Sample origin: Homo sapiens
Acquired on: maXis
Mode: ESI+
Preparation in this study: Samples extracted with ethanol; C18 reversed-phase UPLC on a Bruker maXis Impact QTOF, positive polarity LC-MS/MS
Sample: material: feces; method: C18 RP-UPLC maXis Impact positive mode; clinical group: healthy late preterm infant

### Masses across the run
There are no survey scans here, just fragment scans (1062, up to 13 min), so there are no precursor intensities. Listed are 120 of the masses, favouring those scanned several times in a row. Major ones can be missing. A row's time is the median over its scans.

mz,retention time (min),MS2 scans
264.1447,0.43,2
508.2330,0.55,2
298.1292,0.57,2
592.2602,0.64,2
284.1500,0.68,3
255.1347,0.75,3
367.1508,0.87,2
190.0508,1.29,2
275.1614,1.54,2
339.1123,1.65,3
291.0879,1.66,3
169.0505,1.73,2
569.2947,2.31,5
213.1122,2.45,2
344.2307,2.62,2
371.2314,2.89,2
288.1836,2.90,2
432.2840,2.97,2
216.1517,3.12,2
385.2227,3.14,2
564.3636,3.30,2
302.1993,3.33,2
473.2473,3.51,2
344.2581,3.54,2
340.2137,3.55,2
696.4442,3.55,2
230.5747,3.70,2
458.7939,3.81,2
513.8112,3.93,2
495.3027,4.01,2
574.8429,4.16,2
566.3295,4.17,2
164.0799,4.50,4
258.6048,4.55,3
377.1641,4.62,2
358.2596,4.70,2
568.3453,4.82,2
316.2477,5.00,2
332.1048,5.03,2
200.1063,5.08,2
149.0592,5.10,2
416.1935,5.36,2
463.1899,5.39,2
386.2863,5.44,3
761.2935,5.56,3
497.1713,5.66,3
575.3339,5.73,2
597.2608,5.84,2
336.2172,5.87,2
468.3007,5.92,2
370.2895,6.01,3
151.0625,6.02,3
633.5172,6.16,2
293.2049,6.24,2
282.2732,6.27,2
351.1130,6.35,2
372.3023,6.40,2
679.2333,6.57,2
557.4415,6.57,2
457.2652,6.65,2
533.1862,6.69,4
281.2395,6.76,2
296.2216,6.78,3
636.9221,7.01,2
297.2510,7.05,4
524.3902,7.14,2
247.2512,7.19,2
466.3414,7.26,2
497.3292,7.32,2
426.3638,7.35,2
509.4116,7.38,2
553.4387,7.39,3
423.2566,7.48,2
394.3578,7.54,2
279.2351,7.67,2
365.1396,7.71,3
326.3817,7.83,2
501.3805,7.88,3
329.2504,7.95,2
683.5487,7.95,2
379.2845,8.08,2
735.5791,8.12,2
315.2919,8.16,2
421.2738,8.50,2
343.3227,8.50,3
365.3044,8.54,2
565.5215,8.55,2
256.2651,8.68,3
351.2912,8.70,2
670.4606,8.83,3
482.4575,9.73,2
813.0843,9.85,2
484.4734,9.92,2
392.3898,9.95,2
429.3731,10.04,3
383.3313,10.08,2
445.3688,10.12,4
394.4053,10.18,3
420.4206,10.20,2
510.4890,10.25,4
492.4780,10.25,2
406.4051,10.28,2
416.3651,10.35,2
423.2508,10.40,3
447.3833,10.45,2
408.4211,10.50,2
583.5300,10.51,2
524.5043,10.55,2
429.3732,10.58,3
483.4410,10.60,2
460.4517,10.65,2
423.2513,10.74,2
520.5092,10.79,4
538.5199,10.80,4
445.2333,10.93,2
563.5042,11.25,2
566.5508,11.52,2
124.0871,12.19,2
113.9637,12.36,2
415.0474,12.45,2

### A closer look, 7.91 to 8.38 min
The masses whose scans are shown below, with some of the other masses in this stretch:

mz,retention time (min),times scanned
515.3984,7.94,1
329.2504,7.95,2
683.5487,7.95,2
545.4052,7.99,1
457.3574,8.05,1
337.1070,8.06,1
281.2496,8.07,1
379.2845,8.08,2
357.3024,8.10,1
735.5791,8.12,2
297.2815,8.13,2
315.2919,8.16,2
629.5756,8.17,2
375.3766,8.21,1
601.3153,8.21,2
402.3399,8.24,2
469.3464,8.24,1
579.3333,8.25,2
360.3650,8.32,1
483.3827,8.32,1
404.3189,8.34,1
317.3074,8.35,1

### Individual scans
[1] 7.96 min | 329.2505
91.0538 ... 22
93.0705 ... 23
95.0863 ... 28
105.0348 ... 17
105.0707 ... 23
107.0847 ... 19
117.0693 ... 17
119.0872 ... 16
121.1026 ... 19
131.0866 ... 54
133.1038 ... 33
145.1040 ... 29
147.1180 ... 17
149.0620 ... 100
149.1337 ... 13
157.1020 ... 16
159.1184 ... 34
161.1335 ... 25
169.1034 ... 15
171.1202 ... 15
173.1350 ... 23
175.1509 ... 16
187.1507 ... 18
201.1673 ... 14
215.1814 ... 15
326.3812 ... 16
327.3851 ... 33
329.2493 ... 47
Tentative composition C22H33O2+.
Fragment ions:
91.0538 = C7H7+
93.0705 = C7H9+
95.0863 = C7H11+
105.0348 = C7H5O+
105.0707 = C8H9+
107.0847 = C8H11+
117.0693 = C9H9+
119.0872 = C9H11+
121.1026 = C9H13+
131.0866 = C10H11+
147.1180 = C11H15+
149.0620 = C9H9O2+
149.1337 = C11H17+
157.1020 = C12H13+
159.1184 = C12H15+
161.1335 = C12H17+
169.1034 = C13H13+
173.1350 = C13H17+
187.1507 = C14H19+
215.1814 = C16H23+
329.2493 = precursor

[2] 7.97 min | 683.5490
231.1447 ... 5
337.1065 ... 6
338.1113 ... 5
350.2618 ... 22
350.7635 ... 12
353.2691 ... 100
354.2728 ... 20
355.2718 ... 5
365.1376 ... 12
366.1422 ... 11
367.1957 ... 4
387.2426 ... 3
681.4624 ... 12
Composition C38H76NaO8+; not identified further. This scan alone may not settle the call.

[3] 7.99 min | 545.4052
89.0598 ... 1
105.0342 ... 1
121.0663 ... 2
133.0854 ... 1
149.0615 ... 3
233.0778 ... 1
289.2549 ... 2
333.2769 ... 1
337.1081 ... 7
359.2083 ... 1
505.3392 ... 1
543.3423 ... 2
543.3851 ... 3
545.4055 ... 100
Tentative composition C28H58NaO8+. This ion alone may not settle the call.

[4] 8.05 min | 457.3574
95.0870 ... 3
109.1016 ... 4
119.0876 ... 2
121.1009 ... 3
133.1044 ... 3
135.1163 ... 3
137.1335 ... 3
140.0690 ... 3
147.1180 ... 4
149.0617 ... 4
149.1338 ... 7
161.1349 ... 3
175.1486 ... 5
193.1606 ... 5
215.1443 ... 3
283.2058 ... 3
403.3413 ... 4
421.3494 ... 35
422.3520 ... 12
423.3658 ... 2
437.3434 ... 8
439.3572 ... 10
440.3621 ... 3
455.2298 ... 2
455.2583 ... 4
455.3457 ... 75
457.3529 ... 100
Tentative composition C30H47O3+. The selected precursor is its M+2 isotope peak.

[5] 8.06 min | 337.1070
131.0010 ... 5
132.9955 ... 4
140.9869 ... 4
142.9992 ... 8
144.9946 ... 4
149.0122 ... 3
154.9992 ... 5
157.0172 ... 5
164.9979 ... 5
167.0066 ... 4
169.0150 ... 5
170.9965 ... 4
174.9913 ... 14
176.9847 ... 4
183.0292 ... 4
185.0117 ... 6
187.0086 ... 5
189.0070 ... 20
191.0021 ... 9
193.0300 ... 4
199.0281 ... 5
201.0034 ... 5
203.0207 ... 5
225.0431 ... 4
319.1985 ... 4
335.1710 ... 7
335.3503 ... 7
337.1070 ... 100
Tentative composition C18H18NaO5+. This scan alone may not settle the call.

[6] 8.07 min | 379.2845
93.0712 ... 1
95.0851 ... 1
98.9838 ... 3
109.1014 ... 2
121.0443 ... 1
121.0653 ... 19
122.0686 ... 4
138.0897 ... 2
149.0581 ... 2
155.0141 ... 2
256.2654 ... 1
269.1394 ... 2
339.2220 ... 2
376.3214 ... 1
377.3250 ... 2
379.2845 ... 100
Tentative composition C23H39O4+. This scan alone may not settle the call.
Fragment ions:
93.0712 = C7H9+
95.0851 = C7H11+
109.1014 = C8H13+
121.0653 = C8H9O+
379.2845 = precursor

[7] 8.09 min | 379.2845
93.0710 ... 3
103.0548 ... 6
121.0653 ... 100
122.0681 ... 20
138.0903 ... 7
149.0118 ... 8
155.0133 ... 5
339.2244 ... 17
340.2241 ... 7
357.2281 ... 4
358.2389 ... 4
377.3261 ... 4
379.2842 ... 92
Tentative composition C23H39O4+. This scan alone may not settle the call.
Fragment ions:
103.0548 = C8H7+
121.0653 = C8H9O+
379.2842 = precursor

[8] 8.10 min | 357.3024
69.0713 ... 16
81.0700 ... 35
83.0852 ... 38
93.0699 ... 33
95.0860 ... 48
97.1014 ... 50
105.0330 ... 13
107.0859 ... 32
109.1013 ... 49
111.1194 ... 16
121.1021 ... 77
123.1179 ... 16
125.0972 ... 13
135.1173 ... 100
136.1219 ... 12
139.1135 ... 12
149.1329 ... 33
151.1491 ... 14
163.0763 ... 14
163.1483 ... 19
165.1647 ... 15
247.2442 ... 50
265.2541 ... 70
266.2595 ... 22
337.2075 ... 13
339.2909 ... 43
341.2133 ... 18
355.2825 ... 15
Lipid MG 18:1 (C21H40O4, [M+H]+), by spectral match. Double-bond position and branching are not determined. Class: monoacylglycerol.
Fragment ions:
81.0700 = C6H9+
83.0852 = C6H11+
93.0699 = C7H9+
95.0860 = C7H11+
97.1014 = C7H13+
107.0859 = C8H11+
109.1013 = C8H13+
121.1021 = C9H13+
123.1179 = C9H15+
125.0972 = C8H13O+
135.1173 = C10H15+
139.1135 = C9H15O+
149.1329 = C11H17+
151.1491 = C11H19+
163.1483 = C12H19+
165.1647 = C12H21+
247.2442 = C18H31+
265.2541 = C18H33O+ (C3H8O3 lost)
339.2909 = C21H39O3+ (H2O lost)

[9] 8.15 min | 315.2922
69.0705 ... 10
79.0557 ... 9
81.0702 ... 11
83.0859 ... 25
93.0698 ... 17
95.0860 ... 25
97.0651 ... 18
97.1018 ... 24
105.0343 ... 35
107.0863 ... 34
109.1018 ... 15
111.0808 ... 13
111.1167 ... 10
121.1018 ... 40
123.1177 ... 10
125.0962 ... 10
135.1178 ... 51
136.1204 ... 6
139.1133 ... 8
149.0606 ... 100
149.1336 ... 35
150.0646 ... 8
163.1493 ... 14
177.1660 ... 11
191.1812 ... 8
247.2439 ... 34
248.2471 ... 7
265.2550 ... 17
Tentative composition C19H39O3+. This ion alone may not settle the call.
Fragment ions:
69.0705 = C5H9+
79.0557 = C6H7+
81.0702 = C6H9+
83.0859 = C6H11+
93.0698 = C7H9+
95.0860 = C7H11+
97.0651 = C6H9O+
97.1018 = C7H13+
107.0863 = C8H11+
109.1018 = C8H13+
111.0808 = C7H11O+
111.1167 = C8H15+
121.1018 = C9H13+
123.1177 = C9H15+
125.0962 = C8H13O+
135.1178 = C10H15+
139.1133 = C9H15O+
149.1336 = C11H17+
163.1493 = C12H19+
247.2439 = C18H31+
265.2550 = C18H33O+

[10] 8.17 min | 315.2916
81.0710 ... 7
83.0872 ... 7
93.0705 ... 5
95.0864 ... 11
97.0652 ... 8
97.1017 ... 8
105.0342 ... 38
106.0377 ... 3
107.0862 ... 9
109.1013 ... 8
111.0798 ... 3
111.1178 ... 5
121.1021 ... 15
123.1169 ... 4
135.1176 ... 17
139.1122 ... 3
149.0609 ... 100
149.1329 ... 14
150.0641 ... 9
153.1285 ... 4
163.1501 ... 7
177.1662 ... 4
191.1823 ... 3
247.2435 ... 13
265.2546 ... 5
Tentative composition C19H39O3+. This ion alone may not settle the call.

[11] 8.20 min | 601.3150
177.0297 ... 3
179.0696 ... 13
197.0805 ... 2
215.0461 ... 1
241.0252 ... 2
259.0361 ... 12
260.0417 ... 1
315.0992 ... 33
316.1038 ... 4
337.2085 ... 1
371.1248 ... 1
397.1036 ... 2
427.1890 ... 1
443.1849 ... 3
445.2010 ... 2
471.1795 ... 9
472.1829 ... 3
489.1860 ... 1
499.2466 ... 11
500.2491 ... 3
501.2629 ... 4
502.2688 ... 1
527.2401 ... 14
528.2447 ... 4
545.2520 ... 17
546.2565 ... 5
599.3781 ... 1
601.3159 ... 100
Ion C28H51NaO10P+, likely [M+Na]+ of C28H51O10P; structure open. This scan alone may not settle the call.
Fragment ions:
443.1849 = C19H33NaO8P+
471.1795 = C20H33NaO9P+
489.1860 = C20H35NaO10P+
527.2401 = C24H41NaO9P+ (C4H10O lost)
545.2520 = C24H43NaO10P+ (C4H8 lost)
601.3159 = precursor

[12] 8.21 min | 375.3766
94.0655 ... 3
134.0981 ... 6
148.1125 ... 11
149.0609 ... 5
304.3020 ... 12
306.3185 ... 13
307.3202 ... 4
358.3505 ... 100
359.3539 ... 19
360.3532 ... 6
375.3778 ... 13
Losses from the precursor: NH3 to 358.3505. Tentative formulas, best first: C25H47N2+, score 0.86. Top candidate: [M+H]+ of C25H46N2. Assuming C25H47N2+: fragment formulas: 358.3505 C25H44N+, 306.3185 C21H40N+, 304.3020 C21H38N+, 148.1125 C10H14N+, 134.0981 C9H12N+. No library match.

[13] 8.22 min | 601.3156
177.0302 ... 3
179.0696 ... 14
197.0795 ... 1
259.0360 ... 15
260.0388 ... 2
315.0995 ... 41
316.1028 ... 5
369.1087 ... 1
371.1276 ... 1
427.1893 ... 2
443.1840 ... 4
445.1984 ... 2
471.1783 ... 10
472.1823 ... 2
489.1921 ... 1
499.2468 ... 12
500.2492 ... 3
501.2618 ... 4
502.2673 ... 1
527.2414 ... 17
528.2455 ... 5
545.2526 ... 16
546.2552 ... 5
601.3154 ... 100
Ion C28H51NaO10P+, likely [M+Na]+ of C28H51O10P; structure open. This scan alone may not settle the call.
Fragment ions:
443.1840 = C19H33NaO8P+
471.1783 = C20H33NaO9P+
527.2414 = C24H41NaO9P+ (C4H10O lost)
545.2526 = C24H43NaO10P+ (C4H8 lost)
601.3154 = precursor

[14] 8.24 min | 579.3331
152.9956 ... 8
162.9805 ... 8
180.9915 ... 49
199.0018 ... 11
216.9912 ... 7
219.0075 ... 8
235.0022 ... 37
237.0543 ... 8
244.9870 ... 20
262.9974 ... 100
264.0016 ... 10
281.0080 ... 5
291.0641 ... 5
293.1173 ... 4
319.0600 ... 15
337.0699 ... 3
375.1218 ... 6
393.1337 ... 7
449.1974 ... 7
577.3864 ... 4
Appears at about the same time as scan 11, and together they fit one molecule, C28H51O10P, as [M+Na]+ there and [M+H]+ here. The ion is then C28H52O10P+.
Structure candidates for C28H51O10P [M+H]+, most likely first:
CCCCOC(=O)CC(C(=O)OCCCC)P(=O)(OCCCC)C(CC(=O)OCCCC)C(=O)OCCCC (in silico) 13%
something else 87%
Fragment ions:
152.9956 = C3H6O5P+
162.9805 = C4H4O5P+
180.9915 = C4H6O6P+
216.9912 = C7H6O6P+
244.9870 = C8H6O7P+
393.1337 = C16H26O9P+
449.1974 = C20H34O9P+

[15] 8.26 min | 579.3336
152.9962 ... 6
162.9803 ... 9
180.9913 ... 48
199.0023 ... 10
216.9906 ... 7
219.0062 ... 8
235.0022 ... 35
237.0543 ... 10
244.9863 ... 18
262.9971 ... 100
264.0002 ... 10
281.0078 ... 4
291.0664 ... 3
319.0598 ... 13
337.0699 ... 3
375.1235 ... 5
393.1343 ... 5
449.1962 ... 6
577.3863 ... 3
Appears at about the same time as scan 11, and together they fit one molecule, C28H51O10P, as [M+Na]+ there and [M+H]+ here. The ion is then C28H52O10P+.
Structure candidates for C28H51O10P [M+H]+, most likely first:
CCCCOC(=O)CC(C(=O)OCCCC)P(=O)(OCCCC)C(CC(=O)OCCCC)C(=O)OCCCC (in silico) 13%
something else 87%
Fragment ions:
152.9962 = C3H6O5P+
162.9803 = C4H4O5P+
180.9913 = C4H6O6P+
216.9906 = C7H6O6P+
244.9863 = C8H6O7P+
393.1343 = C16H26O9P+
449.1962 = C20H34O9P+

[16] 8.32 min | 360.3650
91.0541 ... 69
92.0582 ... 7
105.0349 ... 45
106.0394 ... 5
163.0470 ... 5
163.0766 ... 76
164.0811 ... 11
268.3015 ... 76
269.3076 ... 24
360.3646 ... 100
Composition C25H46N+; not identified further.

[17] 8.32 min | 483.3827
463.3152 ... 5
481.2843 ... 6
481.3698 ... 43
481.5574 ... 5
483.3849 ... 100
Composition C30H52NaO3+; not identified further. This scan alone may not settle the call.

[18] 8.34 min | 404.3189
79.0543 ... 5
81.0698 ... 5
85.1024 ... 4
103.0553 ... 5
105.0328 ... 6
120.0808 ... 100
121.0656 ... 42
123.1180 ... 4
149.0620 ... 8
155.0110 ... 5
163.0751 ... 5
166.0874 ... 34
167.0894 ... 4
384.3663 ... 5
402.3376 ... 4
Likely Phe-C16:0, CCCCCCCCCCCCCCCC(=O)NC(Cc1ccccc1)C(=O)O or a close isomer (C25H41NO3, [M+H]+). Class: Carboxylic acids and derivatives.
Fragment ions:
79.0543 = C6H7+
81.0698 = C6H9+
85.1024 = C6H13+
103.0553 = C8H7+
105.0328 = C7H5O+
120.0808 = C8H10N+
121.0656 = C8H9O+
149.0620 = C9H9O2+
163.0751 = C10H11O2+
166.0874 = C9H12NO2+

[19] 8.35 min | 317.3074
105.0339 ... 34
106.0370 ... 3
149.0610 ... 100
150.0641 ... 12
Tentative composition C19H41O3+. This scan alone may not settle the call.

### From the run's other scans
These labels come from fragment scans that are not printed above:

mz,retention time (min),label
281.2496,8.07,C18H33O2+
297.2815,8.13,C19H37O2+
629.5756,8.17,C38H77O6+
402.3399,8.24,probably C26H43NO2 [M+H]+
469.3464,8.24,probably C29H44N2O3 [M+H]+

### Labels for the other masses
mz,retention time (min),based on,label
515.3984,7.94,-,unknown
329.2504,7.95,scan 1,tentatively C22H33O2+
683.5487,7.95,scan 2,probably C38H76NaO8+
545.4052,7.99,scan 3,tentatively C28H58NaO8+
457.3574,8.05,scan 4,perhaps an isotope peak of C30H47O3+
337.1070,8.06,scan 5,tentatively C18H18NaO5+
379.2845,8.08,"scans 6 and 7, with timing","tentatively C23H39O4+, though it may just be [M+Na]+ of the molecule that gives 357.3024 (putatively MG 18:1)"
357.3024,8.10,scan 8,"putatively MG 18:1, C21H40O4 [M+H]+"
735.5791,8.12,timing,probably [2M+Na]+ of the molecule that gives 357.3024 (putatively MG 18:1)
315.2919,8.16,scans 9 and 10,tentatively C19H39O3+
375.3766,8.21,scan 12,unknown
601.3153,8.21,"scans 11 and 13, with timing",probably [M+Na]+ of the molecule that gives 579.3333 (C28H51O10P)
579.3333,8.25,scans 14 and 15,probably C28H51O10P [M+H]+
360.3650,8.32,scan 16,probably C25H46N+
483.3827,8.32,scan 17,probably C30H52NaO3+
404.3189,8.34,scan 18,"likely Phe-C16:0 or an isomer, C25H41NO3 [M+H]+"
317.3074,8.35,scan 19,tentatively C19H41O3+

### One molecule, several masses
- At 8.10 min, 2 masses probably come from one molecule, putatively MG 18:1 (C21H40O4): 357.3024 [M+H]+ and 735.5791 [2M+Na]+.
- At 8.25 min, 2 masses probably come from one molecule, C28H51O10P: 579.3333 [M+H]+ and 601.3153 [M+Na]+.